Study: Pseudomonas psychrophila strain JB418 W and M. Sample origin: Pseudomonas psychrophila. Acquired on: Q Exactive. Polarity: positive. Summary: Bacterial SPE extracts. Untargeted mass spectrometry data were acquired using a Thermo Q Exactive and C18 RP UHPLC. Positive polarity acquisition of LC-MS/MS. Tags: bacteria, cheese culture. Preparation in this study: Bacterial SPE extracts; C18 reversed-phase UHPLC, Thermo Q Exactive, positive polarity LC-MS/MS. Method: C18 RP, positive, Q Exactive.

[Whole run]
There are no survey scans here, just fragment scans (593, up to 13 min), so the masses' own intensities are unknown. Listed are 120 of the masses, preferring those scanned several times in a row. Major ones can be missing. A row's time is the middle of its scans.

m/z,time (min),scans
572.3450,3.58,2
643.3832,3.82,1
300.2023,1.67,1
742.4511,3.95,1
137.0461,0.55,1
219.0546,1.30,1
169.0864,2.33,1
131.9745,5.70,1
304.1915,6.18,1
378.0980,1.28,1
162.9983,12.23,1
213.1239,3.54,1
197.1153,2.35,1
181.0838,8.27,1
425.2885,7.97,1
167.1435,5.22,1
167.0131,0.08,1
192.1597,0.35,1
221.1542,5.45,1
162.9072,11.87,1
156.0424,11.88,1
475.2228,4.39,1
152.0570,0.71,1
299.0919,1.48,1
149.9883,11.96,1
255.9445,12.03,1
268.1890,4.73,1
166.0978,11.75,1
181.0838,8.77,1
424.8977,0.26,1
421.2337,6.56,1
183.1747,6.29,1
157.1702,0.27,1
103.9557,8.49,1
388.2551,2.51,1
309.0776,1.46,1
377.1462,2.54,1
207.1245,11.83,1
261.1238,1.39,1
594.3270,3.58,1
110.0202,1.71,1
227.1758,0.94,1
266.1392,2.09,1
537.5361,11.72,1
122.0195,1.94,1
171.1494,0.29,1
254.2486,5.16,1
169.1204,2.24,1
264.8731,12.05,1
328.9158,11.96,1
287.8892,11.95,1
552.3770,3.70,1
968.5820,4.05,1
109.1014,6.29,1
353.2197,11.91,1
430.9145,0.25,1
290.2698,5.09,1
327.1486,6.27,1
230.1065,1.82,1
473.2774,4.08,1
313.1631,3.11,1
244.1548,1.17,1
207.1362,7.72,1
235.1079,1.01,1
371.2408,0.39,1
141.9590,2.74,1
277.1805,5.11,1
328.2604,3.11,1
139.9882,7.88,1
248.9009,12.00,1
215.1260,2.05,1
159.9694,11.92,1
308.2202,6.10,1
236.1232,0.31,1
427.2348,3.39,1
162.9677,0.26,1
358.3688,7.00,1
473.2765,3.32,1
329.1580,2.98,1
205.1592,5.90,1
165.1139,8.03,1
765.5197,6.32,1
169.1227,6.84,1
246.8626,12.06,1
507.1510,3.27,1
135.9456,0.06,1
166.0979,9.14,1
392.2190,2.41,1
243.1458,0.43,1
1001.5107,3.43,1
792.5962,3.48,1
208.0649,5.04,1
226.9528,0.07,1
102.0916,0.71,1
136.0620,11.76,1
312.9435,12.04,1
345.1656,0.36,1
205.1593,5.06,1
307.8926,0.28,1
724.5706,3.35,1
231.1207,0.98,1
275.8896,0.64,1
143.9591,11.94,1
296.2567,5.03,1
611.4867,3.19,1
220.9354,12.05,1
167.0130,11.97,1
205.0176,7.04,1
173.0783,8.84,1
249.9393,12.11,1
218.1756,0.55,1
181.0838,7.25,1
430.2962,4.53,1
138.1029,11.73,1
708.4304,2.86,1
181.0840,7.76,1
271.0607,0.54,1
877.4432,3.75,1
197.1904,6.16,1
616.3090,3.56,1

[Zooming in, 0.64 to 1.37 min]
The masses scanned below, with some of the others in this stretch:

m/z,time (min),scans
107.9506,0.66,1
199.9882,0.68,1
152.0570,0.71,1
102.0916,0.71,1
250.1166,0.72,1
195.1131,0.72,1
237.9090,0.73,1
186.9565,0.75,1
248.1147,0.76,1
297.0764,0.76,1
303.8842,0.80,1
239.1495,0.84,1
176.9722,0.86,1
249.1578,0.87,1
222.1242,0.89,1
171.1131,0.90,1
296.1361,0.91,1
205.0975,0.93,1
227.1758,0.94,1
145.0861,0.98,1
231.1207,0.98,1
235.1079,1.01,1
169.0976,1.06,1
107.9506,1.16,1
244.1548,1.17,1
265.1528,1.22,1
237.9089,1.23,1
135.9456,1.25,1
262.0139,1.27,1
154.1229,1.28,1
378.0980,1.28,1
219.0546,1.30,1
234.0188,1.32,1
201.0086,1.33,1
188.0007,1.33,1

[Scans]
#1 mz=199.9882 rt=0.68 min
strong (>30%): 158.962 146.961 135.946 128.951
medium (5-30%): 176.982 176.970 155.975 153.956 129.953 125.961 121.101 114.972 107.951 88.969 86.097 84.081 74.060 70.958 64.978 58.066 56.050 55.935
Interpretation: Reads as inorganic or metal-containing ion. Estimated probability 0.80.

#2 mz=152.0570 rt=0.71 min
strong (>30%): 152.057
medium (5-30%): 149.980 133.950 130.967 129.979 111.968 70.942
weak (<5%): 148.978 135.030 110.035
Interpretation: The ion is C5H6N5O+.

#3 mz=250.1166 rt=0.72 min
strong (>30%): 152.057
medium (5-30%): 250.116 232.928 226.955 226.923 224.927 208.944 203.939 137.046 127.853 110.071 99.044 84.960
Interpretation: The ion is C10H17N3NaO3+. This ion alone may not settle the call.

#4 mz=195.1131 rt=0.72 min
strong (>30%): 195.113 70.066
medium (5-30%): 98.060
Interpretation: Tentatively O=C1C2CCCN2C(=O)C2CCCN12 or a related isomer (C10H14N2O2, [M+H]+). Estimated probability 0.68.
Assigned peaks: m/z 70.066 C4H8N+ | m/z 98.060 C5H8NO+ (loss of C5H7NO) | m/z 195.113 C10H15N2O2+ (precursor)

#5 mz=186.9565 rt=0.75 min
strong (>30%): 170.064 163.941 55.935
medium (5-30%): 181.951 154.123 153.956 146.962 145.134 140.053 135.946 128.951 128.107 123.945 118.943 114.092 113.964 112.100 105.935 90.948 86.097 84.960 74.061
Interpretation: Reads as inorganic or metal-containing ion. A better scan would help confirm this. Estimated probability 0.75.

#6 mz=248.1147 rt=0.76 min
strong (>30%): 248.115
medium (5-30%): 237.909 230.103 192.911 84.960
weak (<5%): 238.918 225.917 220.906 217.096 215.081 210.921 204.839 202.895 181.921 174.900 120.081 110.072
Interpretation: Mass differences fit H2O to 230.103. By mass alone: 110.072 C5H8N3+.

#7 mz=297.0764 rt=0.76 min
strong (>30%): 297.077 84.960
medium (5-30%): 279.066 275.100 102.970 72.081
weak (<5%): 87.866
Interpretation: Mass differences fit H2O to 279.066. By mass alone: 72.081 C4H10N+.

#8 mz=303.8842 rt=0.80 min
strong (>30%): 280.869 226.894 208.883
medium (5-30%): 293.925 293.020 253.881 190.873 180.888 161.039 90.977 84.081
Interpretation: Reads as inorganic or metal-containing ion. Estimated probability 0.80.

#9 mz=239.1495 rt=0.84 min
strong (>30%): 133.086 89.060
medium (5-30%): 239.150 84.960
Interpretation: [M+H]+ of C10H22O6, probably pentaethylene glycol, OCCOCCOCCOCCOCCO. Estimated probability 0.85. Likely class: Organooxygen compounds.
Candidates for C10H22O6 [M+H]+, with the chance of each: 85% pentaethylene glycol, OCCOCCOCCOCCOCCO | 15% other
Assigned peaks: m/z 89.060 C4H9O2+ from *CCOCCO | m/z 133.086 C6H13O3+ from *CCOCCOCCO | m/z 239.150 C10H23O6+ (precursor)

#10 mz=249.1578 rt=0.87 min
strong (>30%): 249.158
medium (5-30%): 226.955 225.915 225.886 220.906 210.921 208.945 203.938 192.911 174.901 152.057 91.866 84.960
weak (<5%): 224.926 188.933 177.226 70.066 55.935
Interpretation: The ion is C12H22N2NaO2+. This ion alone may not settle the call.

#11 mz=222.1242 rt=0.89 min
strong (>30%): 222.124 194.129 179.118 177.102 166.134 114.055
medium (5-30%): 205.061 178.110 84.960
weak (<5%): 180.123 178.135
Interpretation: Best ion formula, uncertain: C11H16N3O2+. Estimated probability 0.81.
Assigned peaks: m/z 114.055 C5H8NO2+ | m/z 166.134 C9H16N3+ (loss of C2O2) | m/z 177.102 C10H13N2O+ (loss of CH3NO) | m/z 178.110 C10H14N2O+• | m/z 178.135 C10H16N3+ (loss of CO2) | m/z 179.118 C10H15N2O+ (loss of HNCO) | m/z 194.129 C10H16N3O+ (loss of CO) | m/z 222.124 C11H16N3O2+ (precursor)

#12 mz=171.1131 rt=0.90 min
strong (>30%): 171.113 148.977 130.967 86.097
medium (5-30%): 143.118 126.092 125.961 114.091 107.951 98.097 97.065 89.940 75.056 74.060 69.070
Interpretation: Likely formula C8H14N2O2 ([M+H]+, ion C8H15N2O2+).

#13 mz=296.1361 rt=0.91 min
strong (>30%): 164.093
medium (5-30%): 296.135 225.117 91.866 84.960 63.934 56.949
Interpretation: Likely formula C12H17N5O4 ([M+H]+, ion C12H18N5O4+). Estimated probability 0.71. Likely class: Purine nucleosides.
Candidates for C12H17N5O4 [M+H]+, with the chance of each: 49% N6,N6-Dimethyladenosine, CN(C)c1ncnc2c1ncn2C1OC(CO)C(O)C1O | 51% other
Assigned peaks: m/z 164.093 C7H10N5+ | m/z 296.135 C12H18N5O4+ (precursor)

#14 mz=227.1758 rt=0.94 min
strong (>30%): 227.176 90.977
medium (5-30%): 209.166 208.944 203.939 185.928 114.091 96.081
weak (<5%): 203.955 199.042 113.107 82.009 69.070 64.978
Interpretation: Best ion formula, uncertain: C12H23N2O2+.

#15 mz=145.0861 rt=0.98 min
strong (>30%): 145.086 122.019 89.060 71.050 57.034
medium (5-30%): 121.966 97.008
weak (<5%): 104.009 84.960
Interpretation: The ion is C7H13O3+. Estimated probability 0.94.
Candidates for C7H14O4 [M+H-H2O]+, with the chance of each: 46% 1-butyrylglycerol, CCCC(=O)OCC(O)CO | 4% 3,3-dihydroxypropyl butanoate, CCCC(=O)OCCC(O)O | 3% 2,3-dihydroxypropyl 2-methylpropanoate, CC(C)C(=O)OCC(O)CO | 47% other
Assigned peaks: m/z 57.034 C3H5O+ (loss of C4H8O2) | m/z 71.050 C4H7O+ (loss of C3H6O2) | m/z 89.060 C4H9O2+ (loss of C3H4O) | m/z 145.086 C7H13O3+ (precursor)

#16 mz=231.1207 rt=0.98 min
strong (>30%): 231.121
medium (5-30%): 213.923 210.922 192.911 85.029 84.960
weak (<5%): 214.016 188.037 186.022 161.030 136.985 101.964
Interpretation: Reads as inorganic or metal-containing ion. A better scan would help confirm this. Estimated probability 0.78.

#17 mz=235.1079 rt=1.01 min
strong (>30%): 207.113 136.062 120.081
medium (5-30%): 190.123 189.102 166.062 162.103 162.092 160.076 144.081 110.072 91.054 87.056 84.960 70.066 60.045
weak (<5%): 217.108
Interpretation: Tentatively CYCLO(-PHE-SER), O=C1NC(Cc2ccccc2)C(=O)NC1CO or a related isomer (C12H14N2O3, [M+H]+). Estimated probability 0.59. Likely class: Carboxylic acids and derivatives.
Assigned peaks: m/z 60.045 C2H6NO+ | m/z 70.066 C4H8N+ | m/z 87.056 C3H7N2O+ | m/z 91.054 C7H7+ | m/z 120.081 C8H10N+ | m/z 144.081 C10H10N+ (loss of C2H5NO3) | m/z 160.076 C10H10NO+ (loss of C2H5NO2) | m/z 162.092 C10H12NO+ (loss of C2H3NO2) | m/z 189.102 C11H13N2O+ (loss of CH2O2) | m/z 207.113 C11H15N2O2+ (loss of CO)

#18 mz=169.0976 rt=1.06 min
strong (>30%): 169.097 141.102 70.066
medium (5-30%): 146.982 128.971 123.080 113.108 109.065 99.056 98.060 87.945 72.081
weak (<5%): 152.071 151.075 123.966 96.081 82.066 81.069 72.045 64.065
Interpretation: Likely formula C8H12N2O2 ([M+H]+, ion C8H13N2O2+). Estimated probability 0.82.
Candidates for C8H12N2O2 [M+H]+, with the chance of each: 61% Cyclo(-Ala-Pro), CC1N=C(O)C2CCCN2C1=O | 39% other
Assigned peaks: m/z 70.066 C4H8N+ (loss of C4H5NO2) | m/z 72.045 C3H6NO+ (loss of C5H7NO) | m/z 72.081 C4H10N+ (loss of C4H3NO2) | m/z 81.069 C6H9+ (loss of C2H4N2O2) | m/z 82.066 C5H8N+ (loss of C3H5NO2) | m/z 96.081 C6H10N+ (loss of C2H3NO2) | m/z 98.060 C5H8NO+ (loss of C3H5NO) | m/z 99.056 C4H7N2O+ (loss of C4H6O) | m/z 109.065 C7H9O+ (loss of CH4N2O) | m/z 113.108 C6H13N2+ (loss of C2O2) | m/z 141.102 C7H13N2O+ (loss of CO) | m/z 152.071 C8H10NO2+ (loss of NH3) | m/z 169.097 C8H13N2O2+ (precursor)

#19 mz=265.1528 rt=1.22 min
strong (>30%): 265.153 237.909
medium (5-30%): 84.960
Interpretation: The ion is C12H22N2NaO3+. This ion alone may not settle the call.

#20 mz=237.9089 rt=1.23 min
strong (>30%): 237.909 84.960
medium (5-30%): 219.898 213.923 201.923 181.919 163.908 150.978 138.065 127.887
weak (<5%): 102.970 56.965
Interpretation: Reads as inorganic or metal-containing ion. Estimated probability 0.80.

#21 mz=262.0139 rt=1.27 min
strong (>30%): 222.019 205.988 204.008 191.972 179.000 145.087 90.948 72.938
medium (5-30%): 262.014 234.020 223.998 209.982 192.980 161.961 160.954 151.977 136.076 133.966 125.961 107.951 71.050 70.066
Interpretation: Reads as inorganic or metal-containing ion. Estimated probability 0.80.

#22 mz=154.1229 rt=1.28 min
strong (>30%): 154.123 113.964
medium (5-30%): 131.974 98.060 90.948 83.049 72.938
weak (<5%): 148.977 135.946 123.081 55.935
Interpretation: The ion is C9H16NO+.

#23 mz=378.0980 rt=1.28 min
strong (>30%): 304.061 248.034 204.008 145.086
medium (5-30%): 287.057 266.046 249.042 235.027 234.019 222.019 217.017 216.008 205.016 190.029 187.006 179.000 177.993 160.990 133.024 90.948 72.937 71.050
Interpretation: By mass alone: 145.086 C7H13O3+, 71.050 C4H7O+.

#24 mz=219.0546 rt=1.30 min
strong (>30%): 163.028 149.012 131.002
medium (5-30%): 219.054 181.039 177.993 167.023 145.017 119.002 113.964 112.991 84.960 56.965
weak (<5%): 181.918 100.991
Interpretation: Probably not a sample metabolite as such: calcium adduct ion, CaC7H15O5+. Estimated probability 0.93.

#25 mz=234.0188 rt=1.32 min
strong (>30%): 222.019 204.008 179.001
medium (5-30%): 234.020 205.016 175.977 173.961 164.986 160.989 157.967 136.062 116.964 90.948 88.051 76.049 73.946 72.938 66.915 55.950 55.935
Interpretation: Mass differences fit CH2O to 204.008.

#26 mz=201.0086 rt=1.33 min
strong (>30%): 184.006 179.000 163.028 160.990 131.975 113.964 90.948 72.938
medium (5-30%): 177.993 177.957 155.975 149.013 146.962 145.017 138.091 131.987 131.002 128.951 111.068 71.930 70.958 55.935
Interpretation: Probably not a sample metabolite as such: iron adduct ion, FeC6H11NO3+. Estimated probability 0.96.

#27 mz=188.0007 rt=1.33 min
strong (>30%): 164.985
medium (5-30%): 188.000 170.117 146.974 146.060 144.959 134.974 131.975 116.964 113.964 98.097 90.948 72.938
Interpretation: Reads as inorganic or metal-containing ion. Estimated probability 0.80.

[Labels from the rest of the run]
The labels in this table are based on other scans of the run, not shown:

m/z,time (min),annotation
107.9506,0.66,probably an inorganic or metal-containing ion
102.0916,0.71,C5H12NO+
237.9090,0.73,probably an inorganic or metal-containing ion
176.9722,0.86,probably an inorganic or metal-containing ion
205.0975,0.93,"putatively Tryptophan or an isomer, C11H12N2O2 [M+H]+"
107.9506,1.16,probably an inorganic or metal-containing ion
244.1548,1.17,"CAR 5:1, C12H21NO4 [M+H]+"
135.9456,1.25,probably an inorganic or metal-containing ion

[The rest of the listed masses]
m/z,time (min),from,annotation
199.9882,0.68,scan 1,probably an inorganic or metal-containing ion
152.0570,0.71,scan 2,probably C5H6N5O+
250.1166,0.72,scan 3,probably C10H17N3NaO3+
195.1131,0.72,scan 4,"tentatively O=C1C2CCCN2C(=O)C2CCCN12 or an isomer, C10H14N2O2 [M+H]+"
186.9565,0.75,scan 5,probably an inorganic or metal-containing ion
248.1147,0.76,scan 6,unknown
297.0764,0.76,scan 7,unknown
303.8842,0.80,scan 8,probably an inorganic or metal-containing ion
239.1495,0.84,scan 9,"likely pentaethylene glycol, C10H22O6 [M+H]+, usually a lab contaminant"
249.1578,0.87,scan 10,probably C12H22N2NaO2+
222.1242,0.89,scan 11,tentatively C11H16N3O2+
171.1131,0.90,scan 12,probably C8H14N2O2 [M+H]+
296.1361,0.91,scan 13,probably C12H17N5O4 [M+H]+
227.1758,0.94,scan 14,tentatively C12H23N2O2+
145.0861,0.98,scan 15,C7H13O3+
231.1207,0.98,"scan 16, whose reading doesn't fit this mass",unknown
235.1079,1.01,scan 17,"tentatively CYCLO(-PHE-SER) or an isomer, C12H14N2O3 [M+H]+"
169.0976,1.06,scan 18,probably C8H12N2O2 [M+H]+
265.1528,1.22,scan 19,probably C12H22N2NaO3+
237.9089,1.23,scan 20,probably an inorganic or metal-containing ion
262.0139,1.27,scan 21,probably an inorganic or metal-containing ion
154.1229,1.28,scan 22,probably C9H16NO+
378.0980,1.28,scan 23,unknown
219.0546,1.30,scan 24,probably a calcium adduct ion
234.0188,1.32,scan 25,unknown
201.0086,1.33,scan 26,probably an iron adduct ion
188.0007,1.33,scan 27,probably an inorganic or metal-containing ion